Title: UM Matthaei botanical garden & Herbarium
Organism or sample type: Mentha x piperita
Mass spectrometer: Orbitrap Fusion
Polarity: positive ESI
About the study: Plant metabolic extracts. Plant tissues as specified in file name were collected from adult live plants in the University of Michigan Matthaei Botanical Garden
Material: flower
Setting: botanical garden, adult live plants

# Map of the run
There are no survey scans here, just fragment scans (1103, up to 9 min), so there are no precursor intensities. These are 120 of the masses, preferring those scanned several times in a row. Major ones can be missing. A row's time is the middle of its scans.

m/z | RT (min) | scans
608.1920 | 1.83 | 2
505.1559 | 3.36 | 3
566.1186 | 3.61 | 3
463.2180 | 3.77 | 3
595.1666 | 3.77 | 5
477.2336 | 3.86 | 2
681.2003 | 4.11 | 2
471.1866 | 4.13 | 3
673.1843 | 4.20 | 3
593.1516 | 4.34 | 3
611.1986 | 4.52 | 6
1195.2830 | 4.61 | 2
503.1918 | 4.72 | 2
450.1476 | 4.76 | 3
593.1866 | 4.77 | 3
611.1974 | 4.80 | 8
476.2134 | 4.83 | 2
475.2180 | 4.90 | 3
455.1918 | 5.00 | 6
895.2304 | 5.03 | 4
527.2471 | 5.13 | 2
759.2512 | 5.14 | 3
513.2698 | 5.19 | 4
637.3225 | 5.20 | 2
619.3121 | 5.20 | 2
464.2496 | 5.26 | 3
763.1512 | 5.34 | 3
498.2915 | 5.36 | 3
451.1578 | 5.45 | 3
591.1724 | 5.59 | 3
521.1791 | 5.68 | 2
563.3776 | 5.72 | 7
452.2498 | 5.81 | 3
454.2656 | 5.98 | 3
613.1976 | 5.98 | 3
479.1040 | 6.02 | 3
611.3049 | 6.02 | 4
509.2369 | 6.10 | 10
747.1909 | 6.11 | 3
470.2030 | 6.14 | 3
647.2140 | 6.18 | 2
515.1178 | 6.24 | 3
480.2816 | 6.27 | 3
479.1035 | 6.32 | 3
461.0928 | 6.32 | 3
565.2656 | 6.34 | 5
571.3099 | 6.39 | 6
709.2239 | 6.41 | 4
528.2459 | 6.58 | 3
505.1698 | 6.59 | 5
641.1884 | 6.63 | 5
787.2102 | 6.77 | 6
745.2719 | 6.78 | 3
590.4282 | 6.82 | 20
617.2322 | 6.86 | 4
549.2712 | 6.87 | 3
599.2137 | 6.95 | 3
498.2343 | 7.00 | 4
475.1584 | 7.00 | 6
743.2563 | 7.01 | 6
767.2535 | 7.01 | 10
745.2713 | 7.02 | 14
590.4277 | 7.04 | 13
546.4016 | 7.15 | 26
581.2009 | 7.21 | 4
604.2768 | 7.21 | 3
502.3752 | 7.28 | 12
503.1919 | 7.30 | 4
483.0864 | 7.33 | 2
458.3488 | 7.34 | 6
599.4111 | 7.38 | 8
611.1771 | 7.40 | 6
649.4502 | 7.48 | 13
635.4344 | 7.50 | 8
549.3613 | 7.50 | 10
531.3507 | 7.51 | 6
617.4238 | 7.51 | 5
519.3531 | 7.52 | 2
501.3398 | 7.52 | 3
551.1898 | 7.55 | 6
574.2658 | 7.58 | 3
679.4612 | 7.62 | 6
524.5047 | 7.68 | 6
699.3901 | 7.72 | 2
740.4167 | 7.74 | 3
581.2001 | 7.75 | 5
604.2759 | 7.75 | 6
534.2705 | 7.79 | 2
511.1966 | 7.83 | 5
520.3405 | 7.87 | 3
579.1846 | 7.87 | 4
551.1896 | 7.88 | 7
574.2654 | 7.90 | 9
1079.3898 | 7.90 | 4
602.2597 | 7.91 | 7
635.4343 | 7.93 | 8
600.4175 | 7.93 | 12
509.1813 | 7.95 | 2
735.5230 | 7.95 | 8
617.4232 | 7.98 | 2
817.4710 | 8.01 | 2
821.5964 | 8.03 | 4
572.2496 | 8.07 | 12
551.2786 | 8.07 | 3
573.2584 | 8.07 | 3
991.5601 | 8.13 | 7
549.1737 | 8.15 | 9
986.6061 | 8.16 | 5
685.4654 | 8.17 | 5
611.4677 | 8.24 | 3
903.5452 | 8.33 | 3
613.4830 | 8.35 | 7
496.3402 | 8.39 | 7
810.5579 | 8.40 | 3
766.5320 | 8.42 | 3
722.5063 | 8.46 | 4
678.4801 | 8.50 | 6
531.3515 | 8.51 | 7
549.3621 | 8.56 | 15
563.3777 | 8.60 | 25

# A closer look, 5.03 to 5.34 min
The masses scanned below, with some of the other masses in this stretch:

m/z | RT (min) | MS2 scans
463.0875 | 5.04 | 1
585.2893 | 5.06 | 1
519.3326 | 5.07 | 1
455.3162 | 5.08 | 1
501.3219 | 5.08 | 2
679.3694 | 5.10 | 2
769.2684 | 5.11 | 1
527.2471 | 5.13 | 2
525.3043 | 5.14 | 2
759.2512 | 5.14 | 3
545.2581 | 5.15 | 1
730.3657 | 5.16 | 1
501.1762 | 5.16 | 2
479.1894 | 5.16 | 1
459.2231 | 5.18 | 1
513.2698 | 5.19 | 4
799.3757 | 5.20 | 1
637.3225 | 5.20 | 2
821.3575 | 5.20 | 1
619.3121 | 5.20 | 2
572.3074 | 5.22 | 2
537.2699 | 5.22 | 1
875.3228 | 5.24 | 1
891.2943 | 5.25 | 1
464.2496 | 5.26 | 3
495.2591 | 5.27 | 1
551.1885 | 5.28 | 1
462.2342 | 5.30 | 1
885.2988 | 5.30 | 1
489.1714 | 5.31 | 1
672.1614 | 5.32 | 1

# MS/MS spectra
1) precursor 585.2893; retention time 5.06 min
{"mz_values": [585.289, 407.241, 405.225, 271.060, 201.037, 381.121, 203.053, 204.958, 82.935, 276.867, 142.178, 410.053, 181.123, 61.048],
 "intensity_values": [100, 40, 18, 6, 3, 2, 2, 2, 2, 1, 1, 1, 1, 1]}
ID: Ion C27H46NaO12+, likely [M+Na]+ of C27H46O12; structure open. Estimated probability 0.97. Likely class: Prenol lipids.
Fragment ions: 585.289 = precursor; 407.241 = C21H36NaO6+; 405.225 = C21H34NaO6+; 271.060 = C15H11O5+; 203.053 = C6H12NaO6+; 201.037 = C6H10NaO6+

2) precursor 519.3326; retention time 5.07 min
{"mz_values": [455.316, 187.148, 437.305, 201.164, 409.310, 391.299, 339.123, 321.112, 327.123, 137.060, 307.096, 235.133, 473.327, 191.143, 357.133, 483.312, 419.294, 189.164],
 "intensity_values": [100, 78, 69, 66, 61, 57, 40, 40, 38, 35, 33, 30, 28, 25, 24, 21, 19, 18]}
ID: [M+H]+ of C30H46O7; probably CC1(C)CCC2(C(=O)O)CCC3(C)C(=CCC4C5(C)CC(O)C(O)C(C)(C(=O)O)C5CCC43C)C2C1O or a near isomer. Estimated probability 0.77. Likely class: Prenol lipids.
Fragment ions: 483.312 = C30H43O5+; 473.327 = C29H45O5+; 455.316 = C29H43O4+; 437.305 = C29H41O3+; 419.294 = C29H39O2+; 409.310 = C28H41O2+; 391.299 = C28H39O+; 235.133 = C14H19O3+; 201.164 = C15H21+; 191.143 = C13H19O+; 189.164 = C14H21+; 187.148 = C14H19+; 137.060 = C8H9O2+

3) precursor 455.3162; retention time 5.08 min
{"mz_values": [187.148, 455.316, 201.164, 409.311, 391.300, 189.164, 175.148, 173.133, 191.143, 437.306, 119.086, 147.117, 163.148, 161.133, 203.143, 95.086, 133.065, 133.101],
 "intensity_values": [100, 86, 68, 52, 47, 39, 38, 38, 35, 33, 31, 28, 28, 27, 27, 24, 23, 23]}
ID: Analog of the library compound (C=C(C)C1CCC2(C(=O)O)CCC3(C)C(CCC4C5(C)CCC(=O)C(C)(C)C5C(O)CC43C)C12); mass difference -16.0313, -CH4. Formula C29H42O4, [M+H]+. The scaffold is a hypothesis.
Fragment ions: 455.316 = precursor; 437.306 = C29H41O3+; 391.300 = C28H39O+; 203.143 = C14H19O+; 201.164 = C15H21+; 189.164 = C14H21+; 187.148 = C14H19+; 175.148 = C13H19+; 173.133 = C13H17+; 163.148 = C12H19+; 161.133 = C12H17+; 147.117 = C11H15+; 133.101 = C10H13+; 119.086 = C9H11+; 95.086 = C7H11+

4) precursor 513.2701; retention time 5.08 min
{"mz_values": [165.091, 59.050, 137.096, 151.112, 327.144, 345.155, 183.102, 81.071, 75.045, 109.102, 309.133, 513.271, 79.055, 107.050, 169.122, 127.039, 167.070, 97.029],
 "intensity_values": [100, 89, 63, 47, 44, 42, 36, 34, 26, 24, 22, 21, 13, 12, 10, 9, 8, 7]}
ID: Ion formula probably C26H41O10+. Estimated probability 0.83.
Fragment ions: 513.271 = precursor; 345.155 = C16H25O8+; 327.144 = C16H23O7+; 309.133 = C16H21O6+; 183.102 = C10H15O3+; 169.122 = C10H17O2+; 167.070 = C9H11O3+; 165.091 = C10H13O2+; 151.112 = C10H15O+; 137.096 = C9H13O+; 127.039 = C6H7O3+; 109.102 = C8H13+; 107.050 = C7H7O+; 97.029 = C5H5O2+; 81.071 = C6H9+; 79.055 = C6H7+; 75.045 = C3H7O2+; 59.050 = C3H7O+

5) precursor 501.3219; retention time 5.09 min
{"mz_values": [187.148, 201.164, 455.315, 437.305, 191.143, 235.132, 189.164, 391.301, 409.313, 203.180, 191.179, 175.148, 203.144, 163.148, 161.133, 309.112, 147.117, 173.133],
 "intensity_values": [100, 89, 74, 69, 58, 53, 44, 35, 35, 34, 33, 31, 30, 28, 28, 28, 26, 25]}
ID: Appears at about the same time as scan 2, and together they fit one molecule, C30H46O7, as [M+H]+ there and [M+H-H2O]+ here. The ion is then C30H45O6+.
Fragment ions: 455.315 = C29H43O4+; 437.305 = C29H41O3+; 409.313 = C28H41O2+; 391.301 = C28H39O+; 235.132 = C14H19O3+; 203.180 = C15H23+; 203.144 = C14H19O+; 201.164 = C15H21+; 191.179 = C14H23+; 191.143 = C13H19O+; 189.164 = C14H21+; 187.148 = C14H19+; 175.148 = C13H19+; 173.133 = C13H17+; 163.148 = C12H19+; 161.133 = C12H17+; 147.117 = C11H15+

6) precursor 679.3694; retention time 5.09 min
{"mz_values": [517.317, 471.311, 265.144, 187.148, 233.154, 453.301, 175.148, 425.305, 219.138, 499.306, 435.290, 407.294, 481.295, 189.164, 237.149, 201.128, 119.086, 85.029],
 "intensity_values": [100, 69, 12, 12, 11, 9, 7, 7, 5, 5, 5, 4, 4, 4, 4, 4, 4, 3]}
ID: Ion C36H55O12+, likely [M+H]+ of C36H54O12; structure open. Estimated probability 0.98.
Fragment ions: 517.317 = C30H45O7+; 499.306 = C30H43O6+; 481.295 = C30H41O5+; 471.311 = C29H43O5+; 453.301 = C29H41O4+; 435.290 = C29H39O3+; 425.305 = C28H41O3+; 407.294 = C28H39O2+; 265.144 = C15H21O4+; 237.149 = C14H21O3+; 233.154 = C15H21O2+; 219.138 = C14H19O2+; 189.164 = C14H21+; 187.148 = C14H19+; 175.148 = C13H19+

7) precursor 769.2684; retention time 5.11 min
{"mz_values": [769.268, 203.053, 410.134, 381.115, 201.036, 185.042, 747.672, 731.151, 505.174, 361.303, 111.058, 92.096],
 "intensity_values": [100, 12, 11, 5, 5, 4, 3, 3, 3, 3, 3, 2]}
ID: Ion C37H46NaO16+, likely [M+Na]+ of C37H46O16; structure open. Estimated probability 0.87. Likely class: Lignan glycosides.
Fragment ions: 769.268 = precursor; 505.174 = C16H34NaO16+; 410.134 = C21H23NaO7+•; 203.053 = C6H12NaO6+; 201.036 = C6H10NaO6+; 185.042 = C6H10NaO5+

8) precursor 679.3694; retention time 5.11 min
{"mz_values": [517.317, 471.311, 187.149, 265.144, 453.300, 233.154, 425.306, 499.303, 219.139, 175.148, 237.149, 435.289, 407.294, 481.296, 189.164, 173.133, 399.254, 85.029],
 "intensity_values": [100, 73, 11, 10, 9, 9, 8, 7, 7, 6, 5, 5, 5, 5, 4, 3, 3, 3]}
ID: Ion C36H55O12+, likely [M+H]+ of C36H54O12; structure open. Estimated probability 0.98.
Fragment ions: 517.317 = C30H45O7+; 481.296 = C30H41O5+; 471.311 = C29H43O5+; 453.300 = C29H41O4+; 435.289 = C29H39O3+; 425.306 = C28H41O3+; 407.294 = C28H39O2+; 265.144 = C15H21O4+; 237.149 = C14H21O3+; 233.154 = C15H21O2+; 219.139 = C14H19O2+; 189.164 = C14H21+; 187.149 = C14H19+; 175.148 = C13H19+

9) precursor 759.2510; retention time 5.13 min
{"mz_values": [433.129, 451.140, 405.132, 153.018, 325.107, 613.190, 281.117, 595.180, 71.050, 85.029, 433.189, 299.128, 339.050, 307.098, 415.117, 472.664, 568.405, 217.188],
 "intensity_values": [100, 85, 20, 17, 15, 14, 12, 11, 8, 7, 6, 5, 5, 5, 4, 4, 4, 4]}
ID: Ion formula probably C37H43O17+. Estimated probability 0.68.
Fragment ions: 613.190 = C31H33O13+; 595.180 = C31H31O12+; 451.140 = C25H23O8+; 433.189 = C23H29O8+; 433.129 = C25H21O7+; 415.117 = C25H19O6+; 405.132 = C24H21O6+; 339.050 = C18H11O7+; 325.107 = C19H17O5+; 307.098 = C19H15O4+; 299.128 = C18H19O4+; 281.117 = C18H17O3+; 153.018 = C7H5O4+; 85.029 = C4H5O2+; 71.050 = C4H7O+

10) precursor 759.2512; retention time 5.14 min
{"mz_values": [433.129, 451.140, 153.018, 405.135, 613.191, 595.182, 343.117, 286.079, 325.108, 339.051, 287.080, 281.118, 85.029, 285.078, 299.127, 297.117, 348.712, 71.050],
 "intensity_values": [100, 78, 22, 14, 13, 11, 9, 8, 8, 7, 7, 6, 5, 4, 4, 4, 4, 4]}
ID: Ion formula probably C37H43O17+. Estimated probability 0.68.
Fragment ions: 613.191 = C31H33O13+; 595.182 = C31H31O12+; 451.140 = C25H23O8+; 433.129 = C25H21O7+; 405.135 = C24H21O6+; 343.117 = C19H19O6+; 339.051 = C18H11O7+; 325.108 = C19H17O5+; 285.078 = C16H13O5+; 281.118 = C18H17O3+; 153.018 = C7H5O4+; 85.029 = C4H5O2+

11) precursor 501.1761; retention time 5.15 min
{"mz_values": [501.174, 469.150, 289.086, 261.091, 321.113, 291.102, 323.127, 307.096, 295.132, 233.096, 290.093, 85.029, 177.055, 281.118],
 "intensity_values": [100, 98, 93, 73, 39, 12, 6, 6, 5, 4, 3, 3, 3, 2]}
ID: The ion is C26H29O10+. Estimated probability 0.98.
Fragment ions: 501.174 = precursor; 469.150 = C25H25O9+; 323.127 = C20H19O4+; 321.113 = C20H17O4+; 307.096 = C19H15O4+; 291.102 = C19H15O3+; 289.086 = C19H13O3+; 261.091 = C18H13O2+

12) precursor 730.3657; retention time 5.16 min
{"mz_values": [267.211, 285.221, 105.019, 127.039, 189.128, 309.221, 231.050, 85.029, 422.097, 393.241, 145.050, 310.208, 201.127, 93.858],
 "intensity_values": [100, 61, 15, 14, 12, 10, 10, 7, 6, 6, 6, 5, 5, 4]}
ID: Ion C35H56NO15+, likely [M+NH4]+ of C35H52O15; structure open. Estimated probability 0.78.
Fragment ions: 309.221 = C22H29O+; 285.221 = C20H29O+; 267.211 = C20H27+; 231.050 = C9H11O7+; 201.127 = C14H17O+; 189.128 = C13H17O+; 145.050 = C6H9O4+; 127.039 = C6H7O3+; 105.019 = C3H5O4+; 85.029 = C4H5O2+

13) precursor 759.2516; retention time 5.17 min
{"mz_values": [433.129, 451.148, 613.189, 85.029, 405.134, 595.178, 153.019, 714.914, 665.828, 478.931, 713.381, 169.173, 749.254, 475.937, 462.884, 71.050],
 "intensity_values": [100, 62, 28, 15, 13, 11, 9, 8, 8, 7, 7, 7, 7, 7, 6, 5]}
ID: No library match. No formula scored well. Low-mass fragments fit 85.029 C4H5O2+, 71.050 C4H7O+.

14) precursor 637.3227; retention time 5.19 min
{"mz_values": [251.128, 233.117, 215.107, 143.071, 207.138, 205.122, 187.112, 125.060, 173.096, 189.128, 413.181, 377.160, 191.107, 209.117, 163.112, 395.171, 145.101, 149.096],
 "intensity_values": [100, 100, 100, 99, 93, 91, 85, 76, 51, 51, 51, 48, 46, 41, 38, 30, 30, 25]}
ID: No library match. Tentative formulas, best first: C33H49O12+ 0.68. Top candidate: [M+H]+ of C33H48O12. Assuming C33H49O12+: fragments: 413.181 C20H29O9+, 395.171 C20H27O8+, 377.160 C20H25O7+, 251.128 C14H19O4+, 233.117 C14H17O3+, 215.107 C14H15O2+, 209.117 C12H17O3+, 207.138 C13H19O2+, 205.122 C13H17O2+, 191.107 C12H15O2+, 189.128 C13H17O+, 187.112 C13H15O+, 173.096 C12H13O+, 163.112 C11H15O+, 149.096 C10H13O+, 145.101 C11H13+, 143.071 C7H11O3+, 125.060 C7H9O2+.

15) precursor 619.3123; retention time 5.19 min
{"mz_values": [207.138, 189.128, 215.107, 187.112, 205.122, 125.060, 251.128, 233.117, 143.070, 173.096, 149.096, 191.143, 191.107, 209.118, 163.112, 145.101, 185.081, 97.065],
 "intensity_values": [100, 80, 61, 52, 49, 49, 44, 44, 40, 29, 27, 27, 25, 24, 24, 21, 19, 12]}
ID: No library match. Tentative formulas, best first: C33H47O11+ 0.85. Top candidate: [M+H]+ of C33H46O11. Assuming C33H47O11+: peaks explained: 251.128 C14H19O4+, 233.117 C14H17O3+, 215.107 C14H15O2+, 209.118 C12H17O3+, 207.138 C13H19O2+, 205.122 C13H17O2+, 191.143 C13H19O+, 191.107 C12H15O2+, 189.128 C13H17O+, 187.112 C13H15O+, 185.081 C9H13O4+, 173.096 C12H13O+, 163.112 C11H15O+, 149.096 C10H13O+, 145.101 C11H13+, 143.070 C7H11O3+, 125.060 C7H9O2+, 97.065 C6H9O+.

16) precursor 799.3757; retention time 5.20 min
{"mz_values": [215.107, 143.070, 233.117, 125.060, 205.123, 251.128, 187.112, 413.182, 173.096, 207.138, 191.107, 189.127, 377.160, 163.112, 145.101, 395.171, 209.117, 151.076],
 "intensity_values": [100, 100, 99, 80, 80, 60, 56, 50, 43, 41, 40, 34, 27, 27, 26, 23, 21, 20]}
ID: Ion formula probably C39H59O17+. This ion alone may not settle the call. Estimated probability 0.72.
Fragment ions: 413.182 = C20H29O9+; 395.171 = C20H27O8+; 377.160 = C20H25O7+; 251.128 = C14H19O4+; 233.117 = C14H17O3+; 215.107 = C14H15O2+; 209.117 = C12H17O3+; 207.138 = C13H19O2+; 205.123 = C13H17O2+; 191.107 = C12H15O2+; 189.127 = C13H17O+; 187.112 = C13H15O+; 173.096 = C12H13O+; 163.112 = C11H15O+; 151.076 = C9H11O2+; 145.101 = C11H13+; 143.070 = C7H11O3+; 125.060 = C7H9O2+

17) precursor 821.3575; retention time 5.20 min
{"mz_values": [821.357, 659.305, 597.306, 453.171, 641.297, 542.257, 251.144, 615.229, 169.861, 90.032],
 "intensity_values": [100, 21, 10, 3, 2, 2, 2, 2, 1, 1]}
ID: Ion formula probably C39H58NaO17+. Estimated probability 0.74.
Fragment ions: 821.357 = precursor; 659.305 = C33H48NaO12+; 641.297 = C33H46NaO11+; 251.144 = C18H19O+

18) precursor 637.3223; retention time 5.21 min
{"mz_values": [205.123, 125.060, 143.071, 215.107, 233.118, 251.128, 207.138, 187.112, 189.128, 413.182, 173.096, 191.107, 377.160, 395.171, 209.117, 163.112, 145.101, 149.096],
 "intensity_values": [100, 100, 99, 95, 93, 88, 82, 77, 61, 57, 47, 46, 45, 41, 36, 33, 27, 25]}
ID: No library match. Tentative formulas, best first: C33H49O12+ 0.73. Top candidate: [M+H]+ of C33H48O12. Assuming C33H49O12+: fragments: 413.182 C20H29O9+, 395.171 C20H27O8+, 377.160 C20H25O7+, 251.128 C14H19O4+, 233.118 C14H17O3+, 215.107 C14H15O2+, 209.117 C12H17O3+, 207.138 C13H19O2+, 205.123 C13H17O2+, 191.107 C12H15O2+, 189.128 C13H17O+, 187.112 C13H15O+, 173.096 C12H13O+, 163.112 C11H15O+, 149.096 C10H13O+, 145.101 C11H13+, 143.071 C7H11O3+, 125.060 C7H9O2+.

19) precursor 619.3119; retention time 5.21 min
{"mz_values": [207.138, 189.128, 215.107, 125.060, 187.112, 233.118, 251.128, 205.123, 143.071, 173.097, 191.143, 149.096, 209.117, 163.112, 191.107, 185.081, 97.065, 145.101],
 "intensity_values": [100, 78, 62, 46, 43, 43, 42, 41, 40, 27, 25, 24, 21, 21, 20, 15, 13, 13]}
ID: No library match. Tentative formulas, best first: C33H47O11+ 0.87. Top candidate: [M+H]+ of C33H46O11. Assuming C33H47O11+: assigned product ions: 251.128 C14H19O4+, 233.118 C14H17O3+, 215.107 C14H15O2+, 209.117 C12H17O3+, 207.138 C13H19O2+, 205.123 C13H17O2+, 191.143 C13H19O+, 191.107 C12H15O2+, 189.128 C13H17O+, 187.112 C13H15O+, 185.081 C9H13O4+, 173.097 C12H13O+, 163.112 C11H15O+, 149.096 C10H13O+, 145.101 C11H13+, 143.071 C7H11O3+, 125.060 C7H9O2+, 97.065 C6H9O+.

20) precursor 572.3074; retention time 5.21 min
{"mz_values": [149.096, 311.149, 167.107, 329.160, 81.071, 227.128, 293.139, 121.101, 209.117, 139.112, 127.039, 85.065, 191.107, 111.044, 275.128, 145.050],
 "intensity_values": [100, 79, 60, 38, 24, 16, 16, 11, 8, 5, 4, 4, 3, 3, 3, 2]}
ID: Ion C28H46NO11+, likely [M+NH4]+ of C28H42O11; structure open. Estimated probability 0.99. Likely class: Saccharolipids.
Ranked candidates for C28H42O11 [M+NH4]+: CC(C)(O)C1CC=C(C(=O)OCC2OC(OCCC=CCC3C(=O)CCC3CC(=O)O)C(O)C(O)C2O)CC1 (0.44); something else (0.56)
Fragment ions: 329.160 = C16H25O7+; 311.149 = C16H23O6+; 293.139 = C16H21O5+; 227.128 = C12H19O4+; 209.117 = C12H17O3+; 167.107 = C10H15O2+; 149.096 = C10H13O+; 139.112 = C9H15O+; 121.101 = C9H13+; 81.071 = C6H9+

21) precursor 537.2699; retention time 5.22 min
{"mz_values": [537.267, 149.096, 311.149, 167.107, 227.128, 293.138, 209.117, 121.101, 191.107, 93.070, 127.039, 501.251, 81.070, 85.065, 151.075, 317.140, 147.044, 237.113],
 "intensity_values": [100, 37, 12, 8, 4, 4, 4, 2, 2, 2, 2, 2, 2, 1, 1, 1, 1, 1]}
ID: Comes out with scan 20, and the two masses fit one molecule, C28H42O11, as [M+NH4]+ there and [M+H-H2O]+ here. That would make the ion C28H41O10+.
Fragment ions: 537.267 = precursor; 501.251 = C28H37O8+; 311.149 = C16H23O6+; 293.138 = C16H21O5+; 227.128 = C12H19O4+; 209.117 = C12H17O3+; 191.107 = C12H15O2+; 167.107 = C10H15O2+; 149.096 = C10H13O+; 127.039 = C6H7O3+; 121.101 = C9H13+; 93.070 = C7H9+; 81.070 = C6H9+

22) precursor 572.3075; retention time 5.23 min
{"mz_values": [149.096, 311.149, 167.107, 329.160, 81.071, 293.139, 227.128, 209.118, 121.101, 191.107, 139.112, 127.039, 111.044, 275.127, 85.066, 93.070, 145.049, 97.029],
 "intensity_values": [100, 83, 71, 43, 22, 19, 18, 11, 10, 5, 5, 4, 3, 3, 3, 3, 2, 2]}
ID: Ion C28H46NO11+, likely [M+NH4]+ of C28H42O11; structure open. Estimated probability 0.99. Likely class: Saccharolipids.
Ranked candidates for C28H42O11 [M+NH4]+: CC(C)(O)C1CC=C(C(=O)OCC2OC(OCCC=CCC3C(=O)CCC3CC(=O)O)C(O)C(O)C2O)CC1 (0.44); something else (0.56)
Fragment ions: 329.160 = C16H25O7+; 311.149 = C16H23O6+; 293.139 = C16H21O5+; 227.128 = C12H19O4+; 209.118 = C12H17O3+; 191.107 = C12H15O2+; 167.107 = C10H15O2+; 149.096 = C10H13O+; 139.112 = C9H15O+; 121.101 = C9H13+; 81.071 = C6H9+

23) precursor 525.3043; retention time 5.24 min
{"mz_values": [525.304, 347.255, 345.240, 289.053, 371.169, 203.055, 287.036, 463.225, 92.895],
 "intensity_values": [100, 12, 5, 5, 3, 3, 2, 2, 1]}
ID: Ion C26H46NaO9+, likely [M+Na]+ of C26H46O9; structure open. Estimated probability 0.90.
Fragment ions: 525.304 = precursor; 371.169 = C16H28NaO8+; 347.255 = C20H36NaO3+; 345.240 = C20H34NaO3+; 289.053 = C9H14NaO9+; 203.055 = C8H11O6+

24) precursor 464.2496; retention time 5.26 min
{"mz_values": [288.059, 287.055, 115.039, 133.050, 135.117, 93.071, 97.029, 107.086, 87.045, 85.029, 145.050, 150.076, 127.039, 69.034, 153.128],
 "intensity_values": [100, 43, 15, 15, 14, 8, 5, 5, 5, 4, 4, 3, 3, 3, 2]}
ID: The ion is C21H38NO10+. Some main peaks are unassigned, so the spectrum may be mixed.

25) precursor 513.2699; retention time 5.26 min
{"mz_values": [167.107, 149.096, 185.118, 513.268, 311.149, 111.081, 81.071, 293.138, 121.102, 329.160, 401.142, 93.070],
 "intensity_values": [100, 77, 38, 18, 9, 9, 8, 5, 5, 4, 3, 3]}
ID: The ion is C26H41O10+. Estimated probability 1.00.
Fragment ions: 513.268 = precursor; 311.149 = C16H23O6+; 293.138 = C16H21O5+; 185.118 = C10H17O3+; 167.107 = C10H15O2+; 149.096 = C10H13O+; 121.102 = C9H13+; 111.081 = C7H11O+; 81.071 = C6H9+

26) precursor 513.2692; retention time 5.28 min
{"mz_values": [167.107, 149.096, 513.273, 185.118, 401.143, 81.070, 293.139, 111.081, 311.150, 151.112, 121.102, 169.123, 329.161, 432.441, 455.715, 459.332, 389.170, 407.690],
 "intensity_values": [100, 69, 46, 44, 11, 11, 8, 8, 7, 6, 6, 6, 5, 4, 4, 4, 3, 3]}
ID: [M+H]+ of C26H40O10; a weak lead is Cuniloside, CC(C)(O)C1CC=C(C(=O)OCC2OC(OC(=O)C3=CCC(C(C)(C)O)CC3)C(O)C(O)C2O)CC1 or something close to it. Estimated probability 0.69.
Ranked candidates for C26H40O10 [M+H]+: Cuniloside, CC(C)(O)C1CC=C(C(=O)OCC2OC(OC(=O)C3=CCC(C(C)(C)O)CC3)C(O)C(O)C2O)CC1 (0.11); something else (0.89)
Fragment ions: 513.273 = precursor; 329.161 = C16H25O7+; 311.150 = C16H23O6+; 293.139 = C16H21O5+; 185.118 = C10H17O3+; 169.123 = C10H17O2+; 167.107 = C10H15O2+; 151.112 = C10H15O+; 149.096 = C10H13O+; 121.102 = C9H13+; 111.081 = C7H11O+; 81.070 = C6H9+

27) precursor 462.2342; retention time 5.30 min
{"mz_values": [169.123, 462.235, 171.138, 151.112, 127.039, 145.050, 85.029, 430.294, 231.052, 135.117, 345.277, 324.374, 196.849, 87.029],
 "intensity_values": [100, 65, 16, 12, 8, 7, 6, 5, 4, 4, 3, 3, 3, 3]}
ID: Ion formula probably C21H36NO10+. Estimated probability 0.78.
Fragment ions: 462.235 = precursor; 171.138 = C10H19O2+; 169.123 = C10H17O2+; 151.112 = C10H15O+; 145.050 = C6H9O4+; 127.039 = C6H7O3+; 85.029 = C4H5O2+

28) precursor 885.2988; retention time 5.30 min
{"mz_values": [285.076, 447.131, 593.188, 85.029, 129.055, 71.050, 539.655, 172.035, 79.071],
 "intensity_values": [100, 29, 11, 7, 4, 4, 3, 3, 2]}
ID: Ion formula probably C40H53O22+. This ion alone may not settle the call. Estimated probability 0.64.
Fragment ions: 593.188 = C28H33O14+; 447.131 = C22H23O10+; 285.076 = C16H13O5+; 129.055 = C6H9O3+; 85.029 = C4H5O2+

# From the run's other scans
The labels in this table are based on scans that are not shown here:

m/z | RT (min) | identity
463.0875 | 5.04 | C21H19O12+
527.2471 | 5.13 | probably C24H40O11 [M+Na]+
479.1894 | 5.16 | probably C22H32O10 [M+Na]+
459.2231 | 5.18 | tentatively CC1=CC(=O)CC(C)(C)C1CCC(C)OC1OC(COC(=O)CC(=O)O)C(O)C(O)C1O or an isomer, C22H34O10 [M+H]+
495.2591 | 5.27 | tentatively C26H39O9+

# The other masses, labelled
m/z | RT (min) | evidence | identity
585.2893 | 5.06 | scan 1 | probably C27H46O12 [M+Na]+
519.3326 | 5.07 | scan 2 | likely CC1(C)CCC2(C(=O)O)CCC3(C)C(=CCC4C5(C)CC(O)C(O)C(C)(C(=O)O)C5CCC43C)C2C1O or an isomer, C30H46O7 [M+H]+
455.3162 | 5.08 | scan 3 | probably C29H42O4 [M+H]+
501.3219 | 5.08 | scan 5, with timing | probably [M+H-H2O]+ of the molecule that gives 519.3326 (C30H46O7)
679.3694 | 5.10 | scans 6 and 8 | probably C36H54O12 [M+H]+
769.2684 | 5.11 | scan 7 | probably C37H46O16 [M+Na]+
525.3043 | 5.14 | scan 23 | probably C26H46O9 [M+Na]+
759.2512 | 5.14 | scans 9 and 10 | tentatively C37H43O17+
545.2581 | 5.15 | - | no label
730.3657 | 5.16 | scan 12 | probably C35H52O15 [M+NH4]+
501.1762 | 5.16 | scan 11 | C26H29O10+
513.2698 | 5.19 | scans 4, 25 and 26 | tentatively Cuniloside or an isomer, C26H40O10 [M+H]+
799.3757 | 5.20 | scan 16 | tentatively C39H59O17+
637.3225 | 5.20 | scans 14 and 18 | no label
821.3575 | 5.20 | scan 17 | tentatively C39H58NaO17+
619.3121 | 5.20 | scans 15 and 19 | no label
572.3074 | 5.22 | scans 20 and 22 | probably C28H42O11 [M+NH4]+
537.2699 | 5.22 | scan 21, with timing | probably [M+H-H2O]+ of the molecule that gives 572.3074 (C28H42O11)
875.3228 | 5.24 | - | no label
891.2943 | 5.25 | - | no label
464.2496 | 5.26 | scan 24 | probably C21H38NO10+ (the spectrum may be mixed)
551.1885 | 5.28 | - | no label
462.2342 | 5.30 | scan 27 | tentatively C21H36NO10+
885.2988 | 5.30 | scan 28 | tentatively C40H53O22+
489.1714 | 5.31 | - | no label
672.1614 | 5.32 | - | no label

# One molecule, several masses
- At 5.07 min, 2 masses probably come from one molecule, likely CC1(C)CCC2(C(=O)O)CCC3(C)C(=CCC4C5(C)CC(O)C(O)C(C)(C(=O)O)C5CCC43C)C2C1O or an isomer (C30H46O7): 519.3326 [M+H]+ and 501.3219 [M+H-H2O]+.
- At 5.22 min, 2 masses probably come from one molecule, C28H42O11: 572.3074 [M+NH4]+ and 537.2699 [M+H-H2O]+.